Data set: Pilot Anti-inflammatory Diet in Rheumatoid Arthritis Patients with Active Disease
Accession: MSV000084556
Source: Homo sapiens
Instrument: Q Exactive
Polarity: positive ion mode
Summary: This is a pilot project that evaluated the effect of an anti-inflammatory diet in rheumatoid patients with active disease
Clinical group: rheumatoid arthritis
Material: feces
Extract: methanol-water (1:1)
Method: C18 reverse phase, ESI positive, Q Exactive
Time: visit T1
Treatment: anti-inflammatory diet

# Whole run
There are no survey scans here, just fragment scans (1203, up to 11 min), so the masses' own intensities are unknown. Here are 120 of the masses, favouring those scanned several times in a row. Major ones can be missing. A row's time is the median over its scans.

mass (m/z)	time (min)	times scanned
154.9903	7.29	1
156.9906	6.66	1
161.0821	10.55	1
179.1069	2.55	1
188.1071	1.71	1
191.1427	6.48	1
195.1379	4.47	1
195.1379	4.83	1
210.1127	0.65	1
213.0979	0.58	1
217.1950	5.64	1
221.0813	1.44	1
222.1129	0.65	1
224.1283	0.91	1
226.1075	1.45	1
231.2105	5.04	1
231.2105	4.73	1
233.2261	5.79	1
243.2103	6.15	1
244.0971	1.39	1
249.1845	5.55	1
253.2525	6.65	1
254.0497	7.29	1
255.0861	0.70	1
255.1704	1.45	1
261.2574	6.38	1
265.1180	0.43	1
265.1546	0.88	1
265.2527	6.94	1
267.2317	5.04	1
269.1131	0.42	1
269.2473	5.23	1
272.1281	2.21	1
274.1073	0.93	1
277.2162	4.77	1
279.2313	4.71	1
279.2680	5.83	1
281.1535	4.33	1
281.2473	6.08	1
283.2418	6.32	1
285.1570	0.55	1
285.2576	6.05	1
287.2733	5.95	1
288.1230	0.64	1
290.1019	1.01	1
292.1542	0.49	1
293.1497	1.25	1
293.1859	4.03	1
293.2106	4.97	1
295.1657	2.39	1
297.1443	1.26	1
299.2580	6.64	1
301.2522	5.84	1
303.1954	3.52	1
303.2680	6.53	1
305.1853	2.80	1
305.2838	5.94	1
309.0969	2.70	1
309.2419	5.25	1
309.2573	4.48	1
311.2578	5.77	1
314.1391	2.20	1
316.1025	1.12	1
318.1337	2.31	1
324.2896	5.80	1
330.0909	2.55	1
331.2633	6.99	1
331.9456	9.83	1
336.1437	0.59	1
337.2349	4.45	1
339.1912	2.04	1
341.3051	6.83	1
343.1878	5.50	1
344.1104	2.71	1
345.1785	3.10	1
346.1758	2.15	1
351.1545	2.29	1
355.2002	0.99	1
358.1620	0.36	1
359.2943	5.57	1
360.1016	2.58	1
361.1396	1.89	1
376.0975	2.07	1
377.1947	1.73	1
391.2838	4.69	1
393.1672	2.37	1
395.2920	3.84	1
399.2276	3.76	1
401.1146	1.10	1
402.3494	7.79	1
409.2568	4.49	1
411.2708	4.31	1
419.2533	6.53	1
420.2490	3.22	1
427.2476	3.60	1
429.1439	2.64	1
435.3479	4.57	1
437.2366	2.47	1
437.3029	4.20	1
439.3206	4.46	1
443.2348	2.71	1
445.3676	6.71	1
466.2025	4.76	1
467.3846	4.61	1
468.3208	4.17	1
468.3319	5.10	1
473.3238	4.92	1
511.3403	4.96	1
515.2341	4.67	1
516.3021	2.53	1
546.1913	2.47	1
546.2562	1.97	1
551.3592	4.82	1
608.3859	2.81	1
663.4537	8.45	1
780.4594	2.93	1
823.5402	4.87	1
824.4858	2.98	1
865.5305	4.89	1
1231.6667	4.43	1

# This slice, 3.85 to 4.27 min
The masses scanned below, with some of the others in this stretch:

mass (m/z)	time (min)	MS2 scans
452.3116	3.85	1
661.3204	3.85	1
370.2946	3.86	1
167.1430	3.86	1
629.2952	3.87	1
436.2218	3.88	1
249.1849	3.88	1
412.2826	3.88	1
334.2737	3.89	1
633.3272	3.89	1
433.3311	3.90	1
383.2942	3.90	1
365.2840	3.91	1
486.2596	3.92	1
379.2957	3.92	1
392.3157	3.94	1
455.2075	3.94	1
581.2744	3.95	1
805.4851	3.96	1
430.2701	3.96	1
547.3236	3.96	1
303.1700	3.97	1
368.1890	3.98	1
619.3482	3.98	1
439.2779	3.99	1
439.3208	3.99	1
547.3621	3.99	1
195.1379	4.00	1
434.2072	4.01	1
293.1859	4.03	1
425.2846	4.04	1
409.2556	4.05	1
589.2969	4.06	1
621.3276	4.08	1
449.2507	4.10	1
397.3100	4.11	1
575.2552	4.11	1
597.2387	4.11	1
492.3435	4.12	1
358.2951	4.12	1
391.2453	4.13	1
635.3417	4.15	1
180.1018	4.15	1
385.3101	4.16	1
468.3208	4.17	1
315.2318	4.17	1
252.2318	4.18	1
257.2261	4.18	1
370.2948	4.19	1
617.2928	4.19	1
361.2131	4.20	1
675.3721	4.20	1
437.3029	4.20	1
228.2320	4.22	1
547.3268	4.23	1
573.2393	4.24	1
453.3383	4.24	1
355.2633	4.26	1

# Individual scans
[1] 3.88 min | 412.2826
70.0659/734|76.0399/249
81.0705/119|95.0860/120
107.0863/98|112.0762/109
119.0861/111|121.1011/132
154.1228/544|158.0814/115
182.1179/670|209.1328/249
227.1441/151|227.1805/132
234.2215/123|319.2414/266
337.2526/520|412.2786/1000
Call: Mass differences fit C2H5NO2 to 337.2526. Fragments with one fitting formula: 158.0814 C7H12NO3+, 154.1228 C9H16NO+, 121.1011 C9H13+, 119.0861 C9H11+, 112.0762 C6H10NO+, 107.0863 C8H11+, 95.0860 C7H11+, 81.0705 C6H9+, 76.0399 C2H6NO2+, 70.0659 C4H8N+.

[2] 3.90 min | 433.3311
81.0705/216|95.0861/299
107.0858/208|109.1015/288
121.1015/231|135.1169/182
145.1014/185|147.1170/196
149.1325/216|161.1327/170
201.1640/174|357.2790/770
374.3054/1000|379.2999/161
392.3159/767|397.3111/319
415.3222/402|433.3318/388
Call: Mass differences fit H2O to 415.3222, 2 H2O to 397.3111, 3 H2O to 379.2999. Fragments with one fitting formula: 161.1327 C12H17+, 149.1325 C11H17+, 147.1170 C11H15+, 145.1014 C11H13+, 135.1169 C10H15+, 121.1015 C9H13+, 109.1015 C8H13+, 107.0858 C8H11+, 95.0861 C7H11+, 81.0705 C6H9+.

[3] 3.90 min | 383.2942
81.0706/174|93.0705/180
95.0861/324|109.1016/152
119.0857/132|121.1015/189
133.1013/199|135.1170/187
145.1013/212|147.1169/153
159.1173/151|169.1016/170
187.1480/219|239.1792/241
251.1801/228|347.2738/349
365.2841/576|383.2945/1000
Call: Ion formula C26H39O2+; adduct and structure open. (p = 0.99). Class: Steroids and steroid derivatives.
Peak formulas, by exact mass:
  383.2945 precursor
  365.2841 C26H37O+
  347.2738 C26H35+
  251.1801 C19H23+
  239.1792 C18H23+
  187.1480 C14H19+
  169.1016 C13H13+
  159.1173 C12H15+
  147.1169 C11H15+
  145.1013 C11H13+
  135.1170 C10H15+
  133.1013 C10H13+
  121.1015 C9H13+
  119.0857 C9H11+
  109.1016 C8H13+
  95.0861 C7H11+
  93.0705 C7H9+
  81.0706 C6H9+
Structure candidates, most likely first:
  0.11 CC(=O)CCCC(C)C1CCC2C3=CC=C4CC(O)CC(O)C4(C)C3CCC21C as [M+H-H2O]+
  0.03 CC(C=CC(C)C1CC(O)C2=C3CC(O)C4CC(O)CCC4(C)C3CCC21C)CO as [M+H-2H2O]+
  0.86 other

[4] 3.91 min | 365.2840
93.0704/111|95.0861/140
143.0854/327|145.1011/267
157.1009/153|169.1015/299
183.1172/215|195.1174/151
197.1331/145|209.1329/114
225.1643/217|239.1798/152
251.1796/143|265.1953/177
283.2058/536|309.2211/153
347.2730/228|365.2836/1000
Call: Ion formula C26H37O+; adduct and structure open. (p = 0.99).
Peak formulas, by exact mass:
  365.2836 precursor
  347.2730 C26H35+
  309.2211 C22H29O+
  283.2058 C20H27O+
  265.1953 C20H25+
  251.1796 C19H23+
  239.1798 C18H23+
  225.1643 C17H21+
  209.1329 C16H17+
  197.1331 C15H17+
  195.1174 C15H15+
  183.1172 C14H15+
  169.1015 C13H13+
  157.1009 C12H13+
  145.1011 C11H13+
  143.0854 C11H11+
  95.0861 C7H11+
  93.0704 C7H9+

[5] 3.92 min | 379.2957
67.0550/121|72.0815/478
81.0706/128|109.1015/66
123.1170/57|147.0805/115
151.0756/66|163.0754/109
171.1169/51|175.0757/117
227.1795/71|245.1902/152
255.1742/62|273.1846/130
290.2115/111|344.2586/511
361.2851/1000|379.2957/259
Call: Ion formula C22H39N2O3+; adduct and structure open. (p = 0.99).
Peak formulas, by exact mass:
  379.2957 precursor
  361.2851 C22H37N2O2+
  344.2586 C22H34NO2+
  290.2115 C18H28NO2+
  245.1902 C17H25O+
  175.0757 C11H11O2+
  171.1169 C13H15+
  163.0754 C10H11O2+
  151.0756 C9H11O2+
  147.0805 C10H11O+
  123.1170 C9H15+
  109.1015 C8H13+
  81.0706 C6H9+
  72.0815 C4H10N+
  67.0550 C5H7+

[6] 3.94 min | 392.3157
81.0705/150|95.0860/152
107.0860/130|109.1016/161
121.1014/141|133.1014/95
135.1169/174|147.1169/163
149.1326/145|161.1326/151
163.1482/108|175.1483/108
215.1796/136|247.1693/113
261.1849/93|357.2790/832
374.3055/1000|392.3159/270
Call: Ion formula C24H42NO3+; adduct and structure open. (p = 1.00). Class: Steroids and steroid derivatives.
Peak formulas, by exact mass:
  392.3159 precursor
  374.3055 C24H40NO2+
  357.2790 C24H37O2+
  261.1849 C17H25O2+
  247.1693 C16H23O2+
  215.1796 C16H23+
  175.1483 C13H19+
  163.1482 C12H19+
  161.1326 C12H17+
  149.1326 C11H17+
  147.1169 C11H15+
  135.1169 C10H15+
  133.1014 C10H13+
  121.1014 C9H13+
  109.1016 C8H13+
  107.0860 C8H11+
  95.0860 C7H11+
  81.0705 C6H9+

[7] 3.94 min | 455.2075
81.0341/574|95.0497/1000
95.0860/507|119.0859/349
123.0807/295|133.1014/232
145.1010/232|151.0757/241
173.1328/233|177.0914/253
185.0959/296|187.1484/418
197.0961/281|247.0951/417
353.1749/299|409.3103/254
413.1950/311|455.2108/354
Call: Fragments with one fitting formula: 173.1328 C13H17+, 145.1010 C11H13+, 133.1014 C10H13+, 123.0807 C8H11O+, 119.0859 C9H11+, 95.0860 C7H11+, 95.0497 C6H7O+, 81.0341 C5H5O+. Tentative formulas, best first: C27H27N4O3+ 0.32; C26H31O7+ 0.22.

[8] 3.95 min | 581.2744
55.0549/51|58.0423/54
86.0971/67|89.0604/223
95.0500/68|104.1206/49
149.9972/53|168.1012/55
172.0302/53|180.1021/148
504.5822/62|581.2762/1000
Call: Fragments with one fitting formula: 95.0500 C6H7O+, 89.0604 C4H9O2+, 86.0971 C5H12N+, 55.0549 C4H7+.

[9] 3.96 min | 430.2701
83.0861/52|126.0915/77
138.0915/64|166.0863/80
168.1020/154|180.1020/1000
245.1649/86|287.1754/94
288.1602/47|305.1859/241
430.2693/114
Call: Ion formula C24H36N3O4+; adduct and structure open. (p = 0.96).
Peak formulas, by exact mass:
  430.2693 precursor
  305.1859 C17H25N2O3+
  288.1602 C17H22NO3+
  287.1754 C17H23N2O2+
  245.1649 C15H21N2O+
  180.1020 C10H14NO2+
  168.1020 C9H14NO2+
  166.0863 C9H12NO2+
  138.0915 C8H12NO+
  126.0915 C7H12NO+
  83.0861 C6H11+

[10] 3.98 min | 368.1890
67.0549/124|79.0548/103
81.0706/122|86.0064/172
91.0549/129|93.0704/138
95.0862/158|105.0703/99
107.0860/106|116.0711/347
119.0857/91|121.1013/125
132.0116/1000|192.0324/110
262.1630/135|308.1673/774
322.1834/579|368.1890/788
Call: Likely formula C19H29NO4S ([M+H]+, ion C19H30NO4S+). (p = 0.90).
Peak formulas, by exact mass:
  368.1890 precursor
  322.1834 C18H28NO2S+
  308.1673 C17H26NO2S+
  262.1630 C16H24NS+
  192.0324 C6H10NO4S+
  132.0116 C4H6NO2S+
  121.1013 C9H13+
  119.0857 C9H11+
  116.0711 C5H10NO2+
  107.0860 C8H11+
  105.0703 C8H9+
  95.0862 C7H11+
  93.0704 C7H9+
  91.0549 C7H7+
  86.0064 C3H4NS+
  81.0706 C6H9+
  79.0548 C6H7+
  67.0549 C5H7+

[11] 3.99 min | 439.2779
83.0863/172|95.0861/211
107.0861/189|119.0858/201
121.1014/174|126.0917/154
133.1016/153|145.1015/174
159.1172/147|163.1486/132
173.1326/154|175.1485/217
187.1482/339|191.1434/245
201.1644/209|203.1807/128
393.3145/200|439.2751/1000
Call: Fragments with one fitting formula: 173.1326 C13H17+, 163.1486 C12H19+, 159.1172 C12H15+, 145.1015 C11H13+, 133.1016 C10H13+, 126.0917 C7H12NO+, 121.1014 C9H13+, 119.0858 C9H11+, 107.0861 C8H11+, 95.0861 C7H11+, 83.0863 C6H11+. Tentative formulas, best first: C27H39N2OS+ 0.18.

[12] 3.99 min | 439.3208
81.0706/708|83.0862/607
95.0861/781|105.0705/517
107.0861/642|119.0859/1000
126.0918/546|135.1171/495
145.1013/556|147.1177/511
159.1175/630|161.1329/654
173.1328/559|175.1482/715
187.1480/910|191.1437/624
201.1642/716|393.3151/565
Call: Mass differences fit CH2O2 to 393.3151. Fragments with one fitting formula: 173.1328 C13H17+, 161.1329 C12H17+, 159.1175 C12H15+, 147.1177 C11H15+, 145.1013 C11H13+, 135.1171 C10H15+, 126.0918 C7H12NO+, 119.0859 C9H11+, 107.0861 C8H11+, 105.0705 C8H9+, 95.0861 C7H11+, 83.0862 C6H11+, 81.0706 C6H9+.

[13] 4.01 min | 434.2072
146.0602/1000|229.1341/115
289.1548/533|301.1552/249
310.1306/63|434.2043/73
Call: Likely formula C25H27N3O4 ([M+H]+, ion C25H28N3O4+). (p = 0.81).
Peak formulas, by exact mass:
  434.2043 precursor
  301.1552 C17H21N2O3+
  289.1548 C16H21N2O3+
  229.1341 C14H17N2O+
  146.0602 C9H8NO+

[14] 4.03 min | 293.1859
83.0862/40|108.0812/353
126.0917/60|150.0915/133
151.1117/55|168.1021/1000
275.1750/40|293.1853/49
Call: Ion formula C16H25N2O3+; adduct and structure open. (p = 0.98).
Peak formulas, by exact mass:
  293.1853 precursor
  275.1750 C16H23N2O2+
  168.1021 C9H14NO2+
  151.1117 C10H15O+
  150.0915 C9H12NO+
  126.0917 C7H12NO+
  108.0812 C7H10N+
  83.0862 C6H11+

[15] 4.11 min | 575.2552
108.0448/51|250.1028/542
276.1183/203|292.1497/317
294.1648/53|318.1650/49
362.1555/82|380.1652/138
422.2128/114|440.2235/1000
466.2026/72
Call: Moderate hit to para-Hydroxyatorvastatin, C(=O)(Nc1ccc(O)cc1)c1c(-c2ccccc2)c(-c2ccc(F)cc2)n(CCC(O)CC(O)CC(=O)O)c1C(C)C; C33H35FN2O6 as [M+H]+. The formula is firmer than the structure. Ambiguous: ortho-Hydroxyatorvastatin (CC(C)c1c(C(=O)Nc2ccccc2O)c(-c2ccccc2)c(-c2ccc(F)cc2)n1CCC(O)CC(O)CC(=O)O) fits too.
Peak formulas, by exact mass:
  318.1650 C22H21FN+
  294.1648 C20H21FN+
  292.1497 C20H19FN+
  276.1183 C19H15FN+
  250.1028 C17H13FN+

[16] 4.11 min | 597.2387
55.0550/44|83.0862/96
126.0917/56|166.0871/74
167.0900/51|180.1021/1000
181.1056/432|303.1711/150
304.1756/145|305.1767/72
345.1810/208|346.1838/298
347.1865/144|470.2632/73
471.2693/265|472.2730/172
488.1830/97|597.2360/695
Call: Elutes with scan 15, and the two masses fit one molecule, C33H35FN2O6, as [M+H]+ there and [M+Na]+ here. Likely para-Hydroxyatorvastatin, CC(C)c1c(C(=O)Nc2ccc(O)cc2)c(-c2ccccc2)c(-c2ccc(F)cc2)n1CCC(O)CC(O)CC(=O)O or a close isomer (C33H35FN2O6, [M+Na]+). (p = 0.79). Class: Pyrroles. Another ion of the same compound would help confirm this.
Peak formulas, by exact mass:
  597.2360 precursor
  488.1830 C30H27NNaO4+
  304.1756 C14H26NO6+
  180.1021 C10H14NO2+
  126.0917 C7H12NO+
  83.0862 C6H11+
  55.0550 C4H7+

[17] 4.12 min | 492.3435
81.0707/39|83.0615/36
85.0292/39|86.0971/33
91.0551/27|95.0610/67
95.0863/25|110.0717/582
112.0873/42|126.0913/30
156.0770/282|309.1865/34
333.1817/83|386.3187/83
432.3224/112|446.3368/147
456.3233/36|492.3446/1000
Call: Ion formula C27H46N3O5+; adduct and structure open. (p = 0.99). Class: Carboxylic acids and derivatives.
Peak formulas, by exact mass:
  492.3446 precursor
  456.3233 C27H42N3O3+
  446.3368 C26H44N3O3+
  432.3224 C25H42N3O3+
  333.1817 C18H25N2O4+
  156.0770 C6H10N3O2+
  126.0913 C7H12NO+
  112.0873 C5H10N3+
  110.0717 C5H8N3+
  95.0863 C7H11+
  95.0610 C5H7N2+
  91.0551 C7H7+
  86.0971 C5H12N+
  85.0292 C4H5O2+
  83.0615 C4H7N2+
  81.0707 C6H9+

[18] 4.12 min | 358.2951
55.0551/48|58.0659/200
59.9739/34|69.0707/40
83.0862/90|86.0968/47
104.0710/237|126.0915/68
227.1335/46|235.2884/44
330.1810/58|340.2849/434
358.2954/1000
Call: Ion formula C20H40NO4+; adduct and structure open. (p = 0.99). Class: Carboxylic acids and derivatives.
Peak formulas, by exact mass:
  358.2954 precursor
  340.2849 C20H38NO3+
  126.0915 C7H12NO+
  104.0710 C4H10NO2+
  86.0968 C5H12N+
  83.0862 C6H11+
  69.0707 C5H9+
  58.0659 C3H8N+
  55.0551 C4H7+

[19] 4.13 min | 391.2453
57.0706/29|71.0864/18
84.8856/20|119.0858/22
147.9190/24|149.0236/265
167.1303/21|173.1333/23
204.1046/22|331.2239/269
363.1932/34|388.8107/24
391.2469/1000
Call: Likely formula C21H36O5 ([M+Na]+, ion C21H36NaO5+). (p = 0.87).
Peak formulas, by exact mass:
  391.2469 precursor
  331.2239 C19H32NaO3+
  173.1333 C13H17+
  149.0236 C8H5O3+
  119.0858 C9H11+
  71.0864 C5H11+
  57.0706 C4H9+
Structure candidates for C21H36O5 [M+Na]+, most likely first:
  0.10 1,2r-diacetoxy-4r-hydroxy-n-heptadeca-16-yne, C#CCCCCCCCCCCCC(O)CC(COC(C)=O)OC(C)=O
  0.10 [(2R,4R)-2-acetyloxy-1-hydroxyheptadec-16-yn-4-yl] acetate, C#CCCCCCCCCCCCC(CC(CO)OC(C)=O)OC(C)=O
  0.04 1,4r-diacetoxy-2r-hydroxy-n-heptadec-16-yne, C#CCCCCCCCCCCCC(CC(O)COC(C)=O)OC(C)=O
  0.76 other

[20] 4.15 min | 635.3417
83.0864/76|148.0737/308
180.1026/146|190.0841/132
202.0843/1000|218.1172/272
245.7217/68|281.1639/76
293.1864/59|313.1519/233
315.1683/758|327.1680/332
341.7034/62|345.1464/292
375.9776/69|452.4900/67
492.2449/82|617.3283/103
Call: Best ion formula, uncertain: C33H48N4NaO7+. (p = 0.69).
Peak formulas, by exact mass:
  293.1864 C16H25N2O3+
  281.1639 C16H22N2NaO+
  218.1172 C13H16NO2+
  202.0843 C10H13NNaO2+
  190.0841 C9H13NNaO2+
  180.1026 C10H14NO2+
  148.0737 C7H11NNaO+
  83.0864 C6H11+

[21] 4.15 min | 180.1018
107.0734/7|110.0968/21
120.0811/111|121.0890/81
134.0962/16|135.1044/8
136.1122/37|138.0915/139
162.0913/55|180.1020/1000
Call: Ion formula C10H14NO2+; adduct and structure open. (p = 0.99).
Peak formulas, by exact mass:
  180.1020 precursor
  162.0913 C10H12NO+
  138.0915 C8H12NO+
  136.1122 C9H14N+
  134.0962 C9H12N+
  121.0890 C8H11N+•
  120.0811 C8H10N+
  110.0968 C7H12N+

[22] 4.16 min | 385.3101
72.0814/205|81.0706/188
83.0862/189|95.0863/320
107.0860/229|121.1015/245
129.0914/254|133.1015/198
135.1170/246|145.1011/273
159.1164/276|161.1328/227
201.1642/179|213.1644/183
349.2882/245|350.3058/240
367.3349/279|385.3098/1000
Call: Ion formula C26H41O2+; adduct and structure open. (p = 1.00). Class: Steroids and steroid derivatives.
Peak formulas, by exact mass:
  385.3098 precursor
  213.1644 C16H21+
  201.1642 C15H21+
  161.1328 C12H17+
  159.1164 C12H15+
  145.1011 C11H13+
  135.1170 C10H15+
  133.1015 C10H13+
  129.0914 C7H13O2+
  121.1015 C9H13+
  107.0860 C8H11+
  95.0863 C7H11+
  83.0862 C6H11+
  81.0706 C6H9+

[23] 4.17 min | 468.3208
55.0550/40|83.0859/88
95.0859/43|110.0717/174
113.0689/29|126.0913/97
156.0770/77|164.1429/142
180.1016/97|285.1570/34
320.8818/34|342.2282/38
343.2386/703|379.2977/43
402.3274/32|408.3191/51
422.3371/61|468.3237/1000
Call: Best ion formula, uncertain: C28H42N3O3+. (p = 0.60).
Peak formulas, by exact mass:
  468.3237 precursor
  379.2977 C22H39N2O3+
  343.2386 C21H31N2O2+
  180.1016 C10H14NO2+
  164.1429 C11H18N+
  156.0770 C6H10N3O2+
  126.0913 C7H12NO+
  110.0717 C5H8N3+
  95.0859 C7H11+
  83.0859 C6H11+
  55.0550 C4H7+

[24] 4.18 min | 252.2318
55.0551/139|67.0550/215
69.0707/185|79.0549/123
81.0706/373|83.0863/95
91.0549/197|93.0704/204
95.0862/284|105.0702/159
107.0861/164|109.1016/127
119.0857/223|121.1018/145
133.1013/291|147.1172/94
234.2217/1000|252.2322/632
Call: Ion formula C16H30NO+; adduct and structure open. (p = 1.00).
Peak formulas, by exact mass:
  252.2322 precursor
  234.2217 C16H28N+
  133.1013 C10H13+
  121.1018 C9H13+
  119.0857 C9H11+
  109.1016 C8H13+
  107.0861 C8H11+
  105.0702 C8H9+
  95.0862 C7H11+
  93.0704 C7H9+
  91.0549 C7H7+
  83.0863 C6H11+
  81.0706 C6H9+
  79.0549 C6H7+
  69.0707 C5H9+
  67.0550 C5H7+
  55.0551 C4H7+

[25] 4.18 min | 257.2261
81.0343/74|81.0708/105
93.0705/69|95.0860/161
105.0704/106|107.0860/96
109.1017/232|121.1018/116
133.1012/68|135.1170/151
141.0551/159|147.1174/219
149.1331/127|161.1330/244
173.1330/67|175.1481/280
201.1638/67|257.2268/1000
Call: Ion formula C19H29+; adduct and structure open. (p = 1.00).
Peak formulas, by exact mass:
  257.2268 precursor
  201.1638 C15H21+
  175.1481 C13H19+
  173.1330 C13H17+
  161.1330 C12H17+
  149.1331 C11H17+
  147.1174 C11H15+
  135.1170 C10H15+
  133.1012 C10H13+
  121.1018 C9H13+
  109.1017 C8H13+
  107.0860 C8H11+
  105.0704 C8H9+
  95.0860 C7H11+
  93.0705 C7H9+
  81.0708 C6H9+
Structure candidates, most likely first:
  0.16 Androstane-3,17-diol, CC12CCC3C(CCC4CC(O)CCC43C)C1CCC2O as [M+H-2H2O]+
  0.09 CC12CCCC1C1CC=C3CC(O)CCC3(C)C1CC2 as [M+H-H2O]+
  0.09 CC12CCCC=C1CCC1C2CCC2(C)C(O)CCC12 as [M+H-H2O]+
  0.66 other

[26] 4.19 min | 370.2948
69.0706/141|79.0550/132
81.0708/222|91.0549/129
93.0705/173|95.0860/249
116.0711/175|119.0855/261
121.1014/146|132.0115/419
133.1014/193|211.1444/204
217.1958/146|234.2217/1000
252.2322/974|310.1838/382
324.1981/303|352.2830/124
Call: Ion formula C21H40NO4+; adduct and structure open. (p = 1.00).
Peak formulas, by exact mass:
  252.2322 C16H30NO+
  234.2217 C16H28N+
  133.1014 C10H13+
  121.1014 C9H13+
  119.0855 C9H11+
  116.0711 C5H10NO2+
  95.0860 C7H11+
  93.0705 C7H9+
  91.0549 C7H7+
  81.0708 C6H9+
  79.0550 C6H7+
  69.0706 C5H9+

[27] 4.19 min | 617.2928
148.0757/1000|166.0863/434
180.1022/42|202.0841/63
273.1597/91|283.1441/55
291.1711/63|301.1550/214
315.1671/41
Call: Not annotated.

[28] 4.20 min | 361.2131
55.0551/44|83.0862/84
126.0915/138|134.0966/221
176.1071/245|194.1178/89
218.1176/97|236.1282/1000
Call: Fragments with one fitting formula: 134.0966 C9H12N+, 126.0915 C7H12NO+, 83.0862 C6H11+. Tentative formulas, best first: C20H29N2O4+ 0.25.

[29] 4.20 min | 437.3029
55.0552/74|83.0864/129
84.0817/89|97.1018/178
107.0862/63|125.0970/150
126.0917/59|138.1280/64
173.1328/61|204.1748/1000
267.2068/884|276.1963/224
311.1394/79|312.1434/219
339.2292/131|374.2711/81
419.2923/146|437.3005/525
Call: Best ion formula, uncertain: C24H41N2O5+. (p = 0.64).
Peak formulas, by exact mass:
  437.3005 precursor
  419.2923 C24H39N2O4+
  374.2711 C23H36NO3+
  339.2292 C18H31N2O4+
  276.1963 C17H26NO2+
  267.2068 C15H27N2O2+
  204.1748 C14H22N+
  173.1328 C13H17+
  138.1280 C9H16N+
  126.0917 C7H12NO+
  125.0970 C8H13O+
  107.0862 C8H11+
  97.1018 C7H13+
  84.0817 C5H10N+
  83.0864 C6H11+
  55.0552 C4H7+

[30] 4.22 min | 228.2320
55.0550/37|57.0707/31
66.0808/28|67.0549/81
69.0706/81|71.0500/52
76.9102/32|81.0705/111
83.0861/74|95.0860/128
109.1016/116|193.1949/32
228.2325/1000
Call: Ion formula C14H30NO+; adduct and structure open. (p = 1.00).
Peak formulas, by exact mass:
  228.2325 precursor
  193.1949 C14H25+
  109.1016 C8H13+
  95.0860 C7H11+
  83.0861 C6H11+
  81.0705 C6H9+
  71.0500 C4H7O+
  69.0706 C5H9+
  67.0549 C5H7+
  57.0707 C4H9+
  55.0550 C4H7+

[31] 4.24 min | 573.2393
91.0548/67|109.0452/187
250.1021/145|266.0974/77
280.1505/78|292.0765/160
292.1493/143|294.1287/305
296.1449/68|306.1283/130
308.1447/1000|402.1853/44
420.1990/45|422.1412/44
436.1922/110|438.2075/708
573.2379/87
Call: Likely formula C33H33FN2O6 ([M+H]+, ion C33H34FN2O6+). (p = 0.75).
Peak formulas, by exact mass:
  573.2379 precursor
  420.1990 C26H27FNO3+
  402.1853 C29H24NO+
  292.1493 C20H19FN+
  280.1505 C19H19FN+
  109.0452 C7H6F+

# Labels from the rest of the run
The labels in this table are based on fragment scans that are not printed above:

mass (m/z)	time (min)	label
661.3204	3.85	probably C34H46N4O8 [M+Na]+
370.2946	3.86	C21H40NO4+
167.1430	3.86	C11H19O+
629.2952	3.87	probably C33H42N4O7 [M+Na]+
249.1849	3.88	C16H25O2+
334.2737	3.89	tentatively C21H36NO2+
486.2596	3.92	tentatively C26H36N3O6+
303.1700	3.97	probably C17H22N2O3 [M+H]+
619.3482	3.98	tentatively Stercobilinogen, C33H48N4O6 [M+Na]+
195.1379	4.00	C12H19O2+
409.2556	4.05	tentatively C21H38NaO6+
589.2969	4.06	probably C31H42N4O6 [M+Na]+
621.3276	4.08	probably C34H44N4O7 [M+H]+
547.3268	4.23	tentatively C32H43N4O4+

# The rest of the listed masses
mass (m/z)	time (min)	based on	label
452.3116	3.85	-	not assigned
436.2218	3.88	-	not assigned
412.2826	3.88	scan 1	not assigned
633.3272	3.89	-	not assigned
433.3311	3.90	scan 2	not assigned
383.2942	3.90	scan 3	C26H39O2+
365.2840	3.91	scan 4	C26H37O+
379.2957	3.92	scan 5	C22H39N2O3+
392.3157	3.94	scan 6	C24H42NO3+
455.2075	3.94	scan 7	not assigned
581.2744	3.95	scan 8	not assigned
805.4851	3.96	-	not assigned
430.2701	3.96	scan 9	C24H36N3O4+
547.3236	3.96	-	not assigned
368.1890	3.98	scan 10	probably C19H29NO4S [M+H]+
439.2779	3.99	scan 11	not assigned
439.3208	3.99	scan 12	not assigned
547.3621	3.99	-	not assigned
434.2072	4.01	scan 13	probably C25H27N3O4 [M+H]+
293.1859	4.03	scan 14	C16H25N2O3+
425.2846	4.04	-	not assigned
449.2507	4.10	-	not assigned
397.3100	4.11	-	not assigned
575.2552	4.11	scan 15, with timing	probably [M+H]+ of the molecule that gives 597.2387 (likely para-Hydroxyatorvastatin or an isomer)
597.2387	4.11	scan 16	likely para-Hydroxyatorvastatin or an isomer, C33H35FN2O6 [M+Na]+
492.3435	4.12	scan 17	C27H46N3O5+
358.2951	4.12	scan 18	C20H40NO4+
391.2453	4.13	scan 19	probably C21H36O5 [M+Na]+
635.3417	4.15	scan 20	tentatively C33H48N4NaO7+
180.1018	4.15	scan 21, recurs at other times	C10H14NO2+ (perhaps background, or a peak's tail)
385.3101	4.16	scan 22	C26H41O2+
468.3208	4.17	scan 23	tentatively C28H42N3O3+
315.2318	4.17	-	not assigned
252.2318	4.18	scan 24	C16H30NO+
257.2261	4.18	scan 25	C19H29+
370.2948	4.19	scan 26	C21H40NO4+
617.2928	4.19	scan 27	not assigned
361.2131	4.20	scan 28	not assigned
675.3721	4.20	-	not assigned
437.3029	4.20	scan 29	tentatively C24H41N2O5+
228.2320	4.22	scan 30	C14H30NO+
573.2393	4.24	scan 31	probably C33H33FN2O6 [M+H]+
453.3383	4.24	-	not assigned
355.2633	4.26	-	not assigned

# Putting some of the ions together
- At 4.11 min, 2 masses probably come from one molecule, likely para-Hydroxyatorvastatin or an isomer (C33H35FN2O6): 597.2387 [M+Na]+ and 575.2552 [M+H]+.